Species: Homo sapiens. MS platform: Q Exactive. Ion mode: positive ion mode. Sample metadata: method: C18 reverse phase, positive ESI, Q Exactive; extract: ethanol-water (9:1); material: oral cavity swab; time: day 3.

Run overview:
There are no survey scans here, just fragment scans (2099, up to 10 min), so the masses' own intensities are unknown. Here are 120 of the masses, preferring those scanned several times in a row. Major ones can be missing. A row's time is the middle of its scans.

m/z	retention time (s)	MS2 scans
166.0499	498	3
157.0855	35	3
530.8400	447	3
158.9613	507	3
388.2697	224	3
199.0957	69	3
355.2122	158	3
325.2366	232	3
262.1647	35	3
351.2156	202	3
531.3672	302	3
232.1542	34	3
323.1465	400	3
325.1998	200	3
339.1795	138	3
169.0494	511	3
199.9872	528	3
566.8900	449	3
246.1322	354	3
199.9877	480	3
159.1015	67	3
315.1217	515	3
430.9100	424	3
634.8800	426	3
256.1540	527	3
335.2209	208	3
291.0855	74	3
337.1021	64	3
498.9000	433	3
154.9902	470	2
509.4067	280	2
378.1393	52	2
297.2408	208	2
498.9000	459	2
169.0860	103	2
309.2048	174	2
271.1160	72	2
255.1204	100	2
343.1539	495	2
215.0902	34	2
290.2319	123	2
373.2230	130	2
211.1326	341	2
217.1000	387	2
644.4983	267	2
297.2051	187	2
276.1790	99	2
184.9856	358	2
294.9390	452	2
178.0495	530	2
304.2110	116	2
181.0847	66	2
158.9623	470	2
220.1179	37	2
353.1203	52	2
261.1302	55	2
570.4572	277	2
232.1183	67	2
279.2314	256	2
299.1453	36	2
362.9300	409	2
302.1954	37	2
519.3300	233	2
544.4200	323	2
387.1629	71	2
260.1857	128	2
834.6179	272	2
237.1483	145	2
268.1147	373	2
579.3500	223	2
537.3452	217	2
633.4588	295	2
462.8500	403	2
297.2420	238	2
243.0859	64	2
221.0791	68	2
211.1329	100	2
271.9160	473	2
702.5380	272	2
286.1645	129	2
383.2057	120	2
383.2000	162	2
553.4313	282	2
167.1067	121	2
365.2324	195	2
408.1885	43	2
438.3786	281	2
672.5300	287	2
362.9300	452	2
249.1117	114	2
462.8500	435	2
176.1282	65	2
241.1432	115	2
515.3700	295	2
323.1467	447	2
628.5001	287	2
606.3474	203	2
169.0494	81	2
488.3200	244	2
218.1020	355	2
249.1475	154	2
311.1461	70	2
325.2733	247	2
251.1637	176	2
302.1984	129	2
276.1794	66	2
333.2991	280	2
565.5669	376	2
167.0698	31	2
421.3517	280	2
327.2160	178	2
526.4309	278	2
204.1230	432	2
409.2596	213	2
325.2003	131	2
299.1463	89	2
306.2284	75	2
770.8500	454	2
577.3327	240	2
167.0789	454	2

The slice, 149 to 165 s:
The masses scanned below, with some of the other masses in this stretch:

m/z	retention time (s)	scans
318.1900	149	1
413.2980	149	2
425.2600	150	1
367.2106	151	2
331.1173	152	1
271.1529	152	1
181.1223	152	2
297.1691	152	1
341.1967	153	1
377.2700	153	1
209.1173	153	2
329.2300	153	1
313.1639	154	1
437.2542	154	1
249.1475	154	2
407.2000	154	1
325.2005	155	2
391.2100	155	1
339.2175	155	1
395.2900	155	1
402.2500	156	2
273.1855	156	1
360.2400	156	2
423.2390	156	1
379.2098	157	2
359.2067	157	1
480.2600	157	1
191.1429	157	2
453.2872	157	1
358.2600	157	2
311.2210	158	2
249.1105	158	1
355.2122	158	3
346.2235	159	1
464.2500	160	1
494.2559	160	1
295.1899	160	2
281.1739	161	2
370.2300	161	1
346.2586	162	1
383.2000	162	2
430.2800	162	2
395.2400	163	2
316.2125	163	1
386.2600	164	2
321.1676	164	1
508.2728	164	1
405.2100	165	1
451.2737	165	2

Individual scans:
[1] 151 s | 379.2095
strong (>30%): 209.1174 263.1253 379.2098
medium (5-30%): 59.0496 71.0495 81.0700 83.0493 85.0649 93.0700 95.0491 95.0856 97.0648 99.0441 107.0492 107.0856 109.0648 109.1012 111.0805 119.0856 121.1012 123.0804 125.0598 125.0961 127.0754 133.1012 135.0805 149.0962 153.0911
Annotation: Tentative composition C19H32NaO6+. This ion alone may not settle the call.
Annotated peaks: m/z 59.0496 C3H7O+; m/z 71.0495 C4H7O+; m/z 81.0700 C6H9+; m/z 83.0493 C5H7O+; m/z 85.0649 C5H9O+; m/z 93.0700 C7H9+; m/z 95.0491 C6H7O+; m/z 95.0856 C7H11+; m/z 97.0648 C6H9O+; m/z 99.0441 C5H7O2+; m/z 107.0492 C7H7O+; m/z 107.0856 C8H11+; m/z 109.0648 C7H9O+; m/z 109.1012 C8H13+; m/z 111.0805 C7H11O+; m/z 119.0856 C9H11+; m/z 125.0598 C7H9O2+; m/z 127.0754 C7H11O2+; m/z 209.1174 C12H17O3+; m/z 263.1253 C13H20NaO4+; m/z 379.2098 C19H32NaO6+ (precursor)

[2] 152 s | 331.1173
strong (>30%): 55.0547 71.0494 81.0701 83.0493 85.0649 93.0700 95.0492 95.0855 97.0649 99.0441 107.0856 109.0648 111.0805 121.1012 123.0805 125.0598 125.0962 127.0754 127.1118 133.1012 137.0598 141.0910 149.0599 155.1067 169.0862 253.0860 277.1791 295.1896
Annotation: Likely formula C18H18O6 ([M+H]+, ion C18H19O6+). This scan alone may not settle the call.
Annotated peaks: m/z 55.0547 C4H7+; m/z 71.0494 C4H7O+; m/z 81.0701 C6H9+; m/z 83.0493 C5H7O+; m/z 85.0649 C5H9O+; m/z 93.0700 C7H9+; m/z 95.0492 C6H7O+; m/z 95.0855 C7H11+; m/z 97.0649 C6H9O+; m/z 99.0441 C5H7O2+; m/z 107.0856 C8H11+; m/z 109.0648 C7H9O+; m/z 111.0805 C7H11O+; m/z 125.0598 C7H9O2+; m/z 127.0754 C7H11O2+; m/z 137.0598 C8H9O2+; m/z 141.0910 C8H13O2+; m/z 149.0599 C9H9O2+; m/z 169.0862 C9H13O3+; m/z 253.0860 C16H13O3+ (C2H6O3 lost)

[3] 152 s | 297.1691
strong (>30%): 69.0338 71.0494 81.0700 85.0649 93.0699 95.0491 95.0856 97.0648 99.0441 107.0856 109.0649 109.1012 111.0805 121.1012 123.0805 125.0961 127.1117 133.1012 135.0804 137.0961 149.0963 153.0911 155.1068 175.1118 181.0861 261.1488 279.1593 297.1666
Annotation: Neutral losses: H2O to 279.1593, 2 H2O to 261.1488. Ranked ion formulas (unconfirmed): C16H25O5+, score 0.89. If right, neutral C16H24O5, [M+H]+. Assuming C16H25O5+: assigned product ions: 279.1593 C16H23O4+, 261.1488 C16H21O3+, 181.0861 C10H13O3+, 175.1118 C12H15O+, 155.1068 C9H15O2+, 127.1117 C8H15O+, 111.0805 C7H11O+, 109.1012 C8H13+, 109.0649 C7H9O+, 107.0856 C8H11+, 99.0441 C5H7O2+, 97.0648 C6H9O+, 95.0856 C7H11+, 95.0491 C6H7O+, 93.0699 C7H9+, 85.0649 C5H9O+, 81.0700 C6H9+, 71.0494 C4H7O+, 69.0338 C4H5O+. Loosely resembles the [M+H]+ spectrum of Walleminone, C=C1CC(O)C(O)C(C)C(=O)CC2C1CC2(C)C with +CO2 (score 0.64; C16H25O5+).

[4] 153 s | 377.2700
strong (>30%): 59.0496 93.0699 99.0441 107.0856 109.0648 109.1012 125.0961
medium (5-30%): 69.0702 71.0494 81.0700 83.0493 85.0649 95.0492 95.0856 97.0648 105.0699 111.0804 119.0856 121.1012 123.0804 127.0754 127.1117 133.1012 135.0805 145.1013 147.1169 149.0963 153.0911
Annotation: Ion formula C23H37O4+; adduct and structure open.
Annotated peaks: m/z 59.0496 C3H7O+; m/z 69.0702 C5H9+; m/z 71.0494 C4H7O+; m/z 81.0700 C6H9+; m/z 83.0493 C5H7O+; m/z 85.0649 C5H9O+; m/z 93.0699 C7H9+; m/z 95.0492 C6H7O+; m/z 95.0856 C7H11+; m/z 97.0648 C6H9O+; m/z 99.0441 C5H7O2+; m/z 105.0699 C8H9+; m/z 107.0856 C8H11+; m/z 109.0648 C7H9O+; m/z 109.1012 C8H13+; m/z 111.0804 C7H11O+; m/z 119.0856 C9H11+; m/z 127.0754 C7H11O2+; m/z 127.1117 C8H15O+; m/z 145.1013 C11H13+; m/z 147.1169 C11H15+

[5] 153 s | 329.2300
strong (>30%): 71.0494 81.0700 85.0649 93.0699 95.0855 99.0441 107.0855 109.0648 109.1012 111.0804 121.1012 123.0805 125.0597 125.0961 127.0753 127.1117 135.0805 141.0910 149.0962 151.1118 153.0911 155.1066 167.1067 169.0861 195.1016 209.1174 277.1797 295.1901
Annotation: Likely formula C18H32O5 ([M+H]+, ion C18H33O5+).
Annotated peaks: m/z 71.0494 C4H7O+; m/z 81.0700 C6H9+; m/z 85.0649 C5H9O+; m/z 93.0699 C7H9+; m/z 95.0855 C7H11+; m/z 99.0441 C5H7O2+; m/z 107.0855 C8H11+; m/z 109.0648 C7H9O+; m/z 109.1012 C8H13+; m/z 111.0804 C7H11O+; m/z 125.0597 C7H9O2+; m/z 127.0753 C7H11O2+; m/z 127.1117 C8H15O+; m/z 141.0910 C8H13O2+; m/z 151.1118 C10H15O+; m/z 155.1066 C9H15O2+; m/z 167.1067 C10H15O2+; m/z 169.0861 C9H13O3+; m/z 277.1797 C17H25O3+; m/z 295.1901 C17H27O4+

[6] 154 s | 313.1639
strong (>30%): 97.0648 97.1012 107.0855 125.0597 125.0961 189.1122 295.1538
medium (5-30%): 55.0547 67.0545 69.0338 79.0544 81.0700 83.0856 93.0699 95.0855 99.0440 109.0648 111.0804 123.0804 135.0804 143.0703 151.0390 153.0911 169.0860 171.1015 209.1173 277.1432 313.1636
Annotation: Tentative composition C16H25O6+.
Annotated peaks: m/z 55.0547 C4H7+; m/z 67.0545 C5H7+; m/z 69.0338 C4H5O+; m/z 79.0544 C6H7+; m/z 81.0700 C6H9+; m/z 83.0856 C6H11+; m/z 93.0699 C7H9+; m/z 95.0855 C7H11+; m/z 97.0648 C6H9O+; m/z 97.1012 C7H13+; m/z 99.0440 C5H7O2+; m/z 107.0855 C8H11+; m/z 109.0648 C7H9O+; m/z 111.0804 C7H11O+; m/z 125.0597 C7H9O2+; m/z 143.0703 C7H11O3+; m/z 151.0390 C8H7O3+; m/z 169.0860 C9H13O3+; m/z 171.1015 C9H15O3+; m/z 189.1122 C9H17O4+; m/z 209.1173 C12H17O3+; m/z 277.1432 C16H21O4+ (2 H2O lost); m/z 295.1538 C16H23O5+ (H2O lost); m/z 313.1636 C16H25O6+ (precursor)

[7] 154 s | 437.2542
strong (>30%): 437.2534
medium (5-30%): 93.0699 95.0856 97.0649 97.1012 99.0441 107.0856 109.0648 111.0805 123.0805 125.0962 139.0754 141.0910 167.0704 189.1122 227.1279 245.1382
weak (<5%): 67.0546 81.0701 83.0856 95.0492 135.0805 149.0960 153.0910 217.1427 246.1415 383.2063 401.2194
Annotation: Tentative composition C24H38NO4S+. What was isolated is the M+1 isotope of that ion.

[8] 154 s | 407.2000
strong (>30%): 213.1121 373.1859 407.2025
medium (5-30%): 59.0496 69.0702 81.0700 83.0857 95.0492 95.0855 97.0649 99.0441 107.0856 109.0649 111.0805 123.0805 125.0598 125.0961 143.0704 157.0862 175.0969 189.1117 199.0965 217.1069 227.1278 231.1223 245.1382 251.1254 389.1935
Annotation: Likely formula C20H32O7 ([M+Na]+, ion C20H32NaO7+). This scan alone may not settle the call.
Annotated peaks: m/z 59.0496 C3H7O+; m/z 69.0702 C5H9+; m/z 81.0700 C6H9+; m/z 83.0857 C6H11+; m/z 95.0492 C6H7O+; m/z 95.0855 C7H11+; m/z 97.0649 C6H9O+; m/z 99.0441 C5H7O2+; m/z 107.0856 C8H11+; m/z 109.0649 C7H9O+; m/z 111.0805 C7H11O+; m/z 125.0598 C7H9O2+; m/z 143.0704 C7H11O3+; m/z 157.0862 C8H13O3+; m/z 175.0969 C8H15O4+; m/z 189.1117 C9H17O4+; m/z 199.0965 C10H15O4+; m/z 213.1121 C11H17O4+; m/z 217.1069 C10H17O5+; m/z 227.1278 C12H19O4+; m/z 231.1223 C11H19O5+; m/z 245.1382 C12H21O5+; m/z 251.1254 C12H20NaO4+; m/z 389.1935 C20H30NaO6+ (H2O lost); m/z 407.2025 C20H32NaO7+ (precursor)

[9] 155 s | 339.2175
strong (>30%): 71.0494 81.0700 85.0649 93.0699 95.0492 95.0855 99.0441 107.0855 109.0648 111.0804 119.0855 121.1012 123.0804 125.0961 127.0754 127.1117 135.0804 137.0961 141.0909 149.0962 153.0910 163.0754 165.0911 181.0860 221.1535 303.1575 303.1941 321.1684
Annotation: Likely formula C19H30O5 ([M+H]+, ion C19H31O5+).
Annotated peaks: m/z 71.0494 C4H7O+; m/z 81.0700 C6H9+; m/z 85.0649 C5H9O+; m/z 93.0699 C7H9+; m/z 95.0492 C6H7O+; m/z 95.0855 C7H11+; m/z 99.0441 C5H7O2+; m/z 107.0855 C8H11+; m/z 109.0648 C7H9O+; m/z 111.0804 C7H11O+; m/z 119.0855 C9H11+; m/z 127.0754 C7H11O2+; m/z 127.1117 C8H15O+; m/z 141.0909 C8H13O2+; m/z 163.0754 C10H11O2+; m/z 165.0911 C10H13O2+; m/z 181.0860 C10H13O3+; m/z 221.1535 C14H21O2+; m/z 303.1941 C19H27O3+ (2 H2O lost)

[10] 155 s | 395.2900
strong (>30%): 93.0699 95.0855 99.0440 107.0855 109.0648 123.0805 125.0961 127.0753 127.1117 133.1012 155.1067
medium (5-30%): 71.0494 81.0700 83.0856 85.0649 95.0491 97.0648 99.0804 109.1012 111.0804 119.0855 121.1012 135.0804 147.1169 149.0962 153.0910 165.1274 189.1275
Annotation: Low-mass fragments fit 147.1169 C11H15+, 119.0855 C9H11+, 109.1012 C8H13+, 107.0855 C8H11+, 95.0855 C7H11+, 93.0699 C7H9+, 83.0856 C6H11+, 81.0700 C6H9+.

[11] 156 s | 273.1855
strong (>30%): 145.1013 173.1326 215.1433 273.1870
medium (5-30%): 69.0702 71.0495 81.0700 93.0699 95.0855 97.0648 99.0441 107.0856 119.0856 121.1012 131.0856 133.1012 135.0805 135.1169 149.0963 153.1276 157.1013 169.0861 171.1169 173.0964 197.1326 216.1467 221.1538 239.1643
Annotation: Ion formula C18H25O2+; adduct and structure open. This ion alone may not settle the call.
Annotated peaks: m/z 69.0702 C5H9+; m/z 71.0495 C4H7O+; m/z 81.0700 C6H9+; m/z 93.0699 C7H9+; m/z 95.0855 C7H11+; m/z 97.0648 C6H9O+; m/z 99.0441 C5H7O2+; m/z 107.0856 C8H11+; m/z 119.0856 C9H11+; m/z 131.0856 C10H11+; m/z 135.1169 C10H15+; m/z 145.1013 C11H13+; m/z 153.1276 C10H17O+; m/z 157.1013 C12H13+; m/z 171.1169 C13H15+; m/z 173.0964 C12H13O+; m/z 173.1326 C13H17+; m/z 197.1326 C15H17+ (C3H8O2 lost); m/z 215.1433 C15H19O+ (C3H6O lost); m/z 221.1538 C14H21O2+ (C4H4 lost); m/z 273.1870 C18H25O2+ (precursor)

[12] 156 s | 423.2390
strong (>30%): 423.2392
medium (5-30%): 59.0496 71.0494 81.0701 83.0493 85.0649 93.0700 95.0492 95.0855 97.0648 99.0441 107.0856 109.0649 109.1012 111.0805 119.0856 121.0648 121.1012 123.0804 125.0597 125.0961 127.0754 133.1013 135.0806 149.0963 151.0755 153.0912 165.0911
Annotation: Low-mass fragments fit 119.0856 C9H11+, 109.1012 C8H13+, 107.0856 C8H11+, 95.0855 C7H11+, 93.0700 C7H9+, 81.0701 C6H9+, 59.0496 C3H7O+. Ranked ion formulas (unconfirmed): C23H35O7+, score 0.27. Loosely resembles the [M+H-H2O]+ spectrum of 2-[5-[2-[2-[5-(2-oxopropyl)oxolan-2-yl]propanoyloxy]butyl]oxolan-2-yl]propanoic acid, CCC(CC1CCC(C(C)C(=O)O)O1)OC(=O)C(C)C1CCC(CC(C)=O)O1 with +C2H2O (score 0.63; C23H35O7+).

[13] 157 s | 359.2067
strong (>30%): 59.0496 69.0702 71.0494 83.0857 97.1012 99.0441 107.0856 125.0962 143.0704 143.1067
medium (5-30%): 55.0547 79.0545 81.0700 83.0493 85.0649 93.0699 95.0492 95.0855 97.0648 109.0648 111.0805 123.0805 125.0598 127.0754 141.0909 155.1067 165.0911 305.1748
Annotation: Likely formula C18H30O7 ([M+H]+, ion C18H31O7+).
Annotated peaks: m/z 55.0547 C4H7+; m/z 59.0496 C3H7O+; m/z 69.0702 C5H9+; m/z 71.0494 C4H7O+; m/z 79.0545 C6H7+; m/z 81.0700 C6H9+; m/z 83.0493 C5H7O+; m/z 83.0857 C6H11+; m/z 85.0649 C5H9O+; m/z 93.0699 C7H9+; m/z 95.0492 C6H7O+; m/z 95.0855 C7H11+; m/z 97.0648 C6H9O+; m/z 97.1012 C7H13+; m/z 99.0441 C5H7O2+; m/z 107.0856 C8H11+; m/z 109.0648 C7H9O+; m/z 111.0805 C7H11O+; m/z 125.0598 C7H9O2+; m/z 127.0754 C7H11O2+; m/z 141.0909 C8H13O2+; m/z 143.0704 C7H11O3+; m/z 143.1067 C8H15O2+; m/z 155.1067 C9H15O2+; m/z 165.0911 C10H13O2+; m/z 305.1748 C18H25O4+ (3 H2O lost)

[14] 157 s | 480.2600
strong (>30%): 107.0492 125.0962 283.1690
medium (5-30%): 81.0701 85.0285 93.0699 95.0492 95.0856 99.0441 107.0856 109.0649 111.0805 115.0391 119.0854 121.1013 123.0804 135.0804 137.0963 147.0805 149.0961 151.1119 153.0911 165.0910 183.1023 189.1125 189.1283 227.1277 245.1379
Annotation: Tentatively OCC1OC(OC(CCCCc2ccc(O)cc2)CCc2ccc(O)cc2)C(O)C(O)C1O or a related isomer (C25H34O8, [M+NH4]+).
Annotated peaks: m/z 81.0701 C6H9+; m/z 85.0285 C4H5O2+; m/z 93.0699 C7H9+; m/z 95.0492 C6H7O+; m/z 95.0856 C7H11+; m/z 99.0441 C5H7O2+; m/z 107.0492 C7H7O+; m/z 107.0856 C8H11+; m/z 109.0649 C7H9O+; m/z 111.0805 C7H11O+; m/z 115.0391 C5H7O3+; m/z 119.0854 C9H11+; m/z 147.0805 C10H11O+; m/z 151.1119 C10H15O+; m/z 165.0910 C10H13O2+; m/z 183.1023 C10H15O3+; m/z 189.1125 C9H17O4+; m/z 189.1283 C13H17O+; m/z 227.1277 C12H19O4+; m/z 245.1379 C12H21O5+; m/z 283.1690 C19H23O2+
Chance of each structure for C25H34O8 [M+NH4]+: OCC1OC(OC(CCCCc2ccc(O)cc2)CCc2ccc(O)cc2)C(O)C(O)C1O, p=15%; OCC1OC(Oc2ccc(CCCCC(O)CCc3ccc(O)cc3)cc2)C(O)C(O)C1O, p=4%; not listed, p=81%

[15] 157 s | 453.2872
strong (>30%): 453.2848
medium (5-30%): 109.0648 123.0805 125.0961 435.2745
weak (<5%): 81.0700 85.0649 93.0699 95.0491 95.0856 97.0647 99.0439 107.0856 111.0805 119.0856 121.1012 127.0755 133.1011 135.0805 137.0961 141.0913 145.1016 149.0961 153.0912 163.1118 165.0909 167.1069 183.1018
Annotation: Tentative composition C25H41O7+. This scan alone may not settle the call.
Annotated peaks: m/z 81.0700 C6H9+; m/z 85.0649 C5H9O+; m/z 93.0699 C7H9+; m/z 95.0491 C6H7O+; m/z 95.0856 C7H11+; m/z 97.0647 C6H9O+; m/z 99.0439 C5H7O2+; m/z 107.0856 C8H11+; m/z 109.0648 C7H9O+; m/z 111.0805 C7H11O+; m/z 119.0856 C9H11+; m/z 127.0755 C7H11O2+; m/z 141.0913 C8H13O2+; m/z 145.1016 C11H13+; m/z 163.1118 C11H15O+; m/z 165.0909 C10H13O2+; m/z 167.1069 C10H15O2+; m/z 183.1018 C10H15O3+; m/z 435.2745 C25H39O6+ (H2O lost); m/z 453.2848 C25H41O7+ (precursor)

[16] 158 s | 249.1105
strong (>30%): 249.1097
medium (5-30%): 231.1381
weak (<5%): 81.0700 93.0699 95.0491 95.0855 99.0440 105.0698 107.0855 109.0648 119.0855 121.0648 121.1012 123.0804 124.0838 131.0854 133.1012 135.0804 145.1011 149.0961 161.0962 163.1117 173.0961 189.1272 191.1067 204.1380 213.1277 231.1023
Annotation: Likely formula C12H18O4 ([M+Na]+, ion C12H18NaO4+). This scan alone may not settle the call.
Annotated peaks: m/z 81.0700 C6H9+; m/z 93.0699 C7H9+; m/z 95.0491 C6H7O+; m/z 95.0855 C7H11+; m/z 99.0440 C5H7O2+; m/z 105.0698 C8H9+; m/z 107.0855 C8H11+; m/z 109.0648 C7H9O+; m/z 119.0855 C9H11+; m/z 121.0648 C8H9O+; m/z 131.0854 C10H11+; m/z 145.1011 C11H13+; m/z 161.0962 C11H13O+; m/z 163.1117 C11H15O+ (CH3NaO3 lost); m/z 173.0961 C12H13O+; m/z 191.1067 C12H15O2+; m/z 249.1097 C12H18NaO4+ (precursor)

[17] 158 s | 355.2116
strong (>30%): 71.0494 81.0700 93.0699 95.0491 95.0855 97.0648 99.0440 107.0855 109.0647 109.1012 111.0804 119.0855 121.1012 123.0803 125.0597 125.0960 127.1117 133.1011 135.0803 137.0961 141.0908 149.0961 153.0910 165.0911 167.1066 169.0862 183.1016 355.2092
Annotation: Tentative composition C19H31O6+. This scan alone may not settle the call.
Annotated peaks: m/z 71.0494 C4H7O+; m/z 81.0700 C6H9+; m/z 93.0699 C7H9+; m/z 95.0491 C6H7O+; m/z 95.0855 C7H11+; m/z 97.0648 C6H9O+; m/z 99.0440 C5H7O2+; m/z 107.0855 C8H11+; m/z 109.0647 C7H9O+; m/z 109.1012 C8H13+; m/z 111.0804 C7H11O+; m/z 119.0855 C9H11+; m/z 125.0597 C7H9O2+; m/z 127.1117 C8H15O+; m/z 141.0908 C8H13O2+; m/z 165.0911 C10H13O2+; m/z 167.1066 C10H15O2+; m/z 169.0862 C9H13O3+; m/z 183.1016 C10H15O3+; m/z 355.2092 C19H31O6+ (precursor)

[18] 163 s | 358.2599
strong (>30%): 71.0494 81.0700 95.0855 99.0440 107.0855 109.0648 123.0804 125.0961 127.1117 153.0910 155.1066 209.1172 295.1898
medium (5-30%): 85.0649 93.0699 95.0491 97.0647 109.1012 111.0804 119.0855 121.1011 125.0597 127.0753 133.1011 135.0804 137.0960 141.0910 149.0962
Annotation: Tentative composition C19H36NO5+.
Annotated peaks: m/z 71.0494 C4H7O+; m/z 81.0700 C6H9+; m/z 85.0649 C5H9O+; m/z 93.0699 C7H9+; m/z 95.0491 C6H7O+; m/z 95.0855 C7H11+; m/z 97.0647 C6H9O+; m/z 99.0440 C5H7O2+; m/z 107.0855 C8H11+; m/z 109.0648 C7H9O+; m/z 109.1012 C8H13+; m/z 111.0804 C7H11O+; m/z 119.0855 C9H11+; m/z 125.0597 C7H9O2+; m/z 127.0753 C7H11O2+; m/z 127.1117 C8H15O+; m/z 141.0910 C8H13O2+; m/z 155.1066 C9H15O2+; m/z 295.1898 C17H27O4+

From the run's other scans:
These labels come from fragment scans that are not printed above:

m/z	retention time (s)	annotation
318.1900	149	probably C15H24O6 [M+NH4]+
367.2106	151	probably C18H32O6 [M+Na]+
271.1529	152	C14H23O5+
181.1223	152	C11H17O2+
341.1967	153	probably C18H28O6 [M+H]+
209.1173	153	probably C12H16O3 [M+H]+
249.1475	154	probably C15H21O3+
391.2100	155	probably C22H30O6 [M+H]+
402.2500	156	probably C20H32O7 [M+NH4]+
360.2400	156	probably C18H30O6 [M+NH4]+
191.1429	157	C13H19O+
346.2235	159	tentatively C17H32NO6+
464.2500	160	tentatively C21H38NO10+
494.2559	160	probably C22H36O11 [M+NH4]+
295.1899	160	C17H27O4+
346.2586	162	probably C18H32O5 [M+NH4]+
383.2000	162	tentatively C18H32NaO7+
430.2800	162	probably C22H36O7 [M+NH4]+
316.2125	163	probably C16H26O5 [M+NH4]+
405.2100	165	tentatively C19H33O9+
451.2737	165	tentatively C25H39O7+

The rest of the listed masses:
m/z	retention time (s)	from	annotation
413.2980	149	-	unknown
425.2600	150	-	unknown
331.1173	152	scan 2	probably C18H18O6 [M+H]+
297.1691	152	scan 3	unknown
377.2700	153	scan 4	C23H37O4+
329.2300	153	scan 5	probably C18H32O5 [M+H]+
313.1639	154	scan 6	tentatively C16H25O6+
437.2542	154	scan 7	perhaps an isotope peak of C24H38NO4S+
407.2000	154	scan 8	probably C20H32O7 [M+Na]+
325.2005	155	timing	probably [M+H-H2O]+ of the molecule that gives 360.2400 (C18H30O6)
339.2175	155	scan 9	probably C19H30O5 [M+H]+
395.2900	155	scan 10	unknown
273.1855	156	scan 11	probably C18H25O2+
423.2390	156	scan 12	unknown
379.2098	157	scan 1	tentatively C19H32NaO6+
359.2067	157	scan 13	probably C18H30O7 [M+H]+
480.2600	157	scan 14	tentatively OCC1OC(OC(CCCCc2ccc(O)cc2)CCc2ccc(O)cc2)C(O)C(O)C1O or an isomer, C25H34O8 [M+NH4]+
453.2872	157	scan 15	tentatively C25H41O7+
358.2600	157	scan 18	tentatively C19H36NO5+
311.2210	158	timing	probably [M+H-H2O]+ of the molecule that gives 346.2586 (C18H32O5)
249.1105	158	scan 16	probably C12H18O4 [M+Na]+
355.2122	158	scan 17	tentatively C19H31O6+
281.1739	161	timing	probably [M+H-H2O]+ of the molecule that gives 316.2125 (C16H26O5)
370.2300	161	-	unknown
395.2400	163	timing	probably [M+H-H2O]+ of the molecule that gives 430.2800 (C22H36O7)
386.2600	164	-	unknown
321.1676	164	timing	probably [M+Na]+ of the molecule that gives 316.2125 (C16H26O5)
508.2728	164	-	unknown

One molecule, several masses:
- At 156 s, 2 masses probably come from one molecule, C18H30O6: 360.2400 [M+NH4]+ and 325.2005 [M+H-H2O]+.
- At 162 s, 2 masses probably come from one molecule, C18H32O5: 346.2586 [M+NH4]+ and 311.2210 [M+H-H2O]+.
- At 162 s, 2 masses probably come from one molecule, C22H36O7: 430.2800 [M+NH4]+ and 395.2400 [M+H-H2O]+.
- At 163 s, 3 masses probably come from one molecule, C16H26O5: 316.2125 [M+NH4]+, 321.1676 [M+Na]+ and 281.1739 [M+H-H2O]+.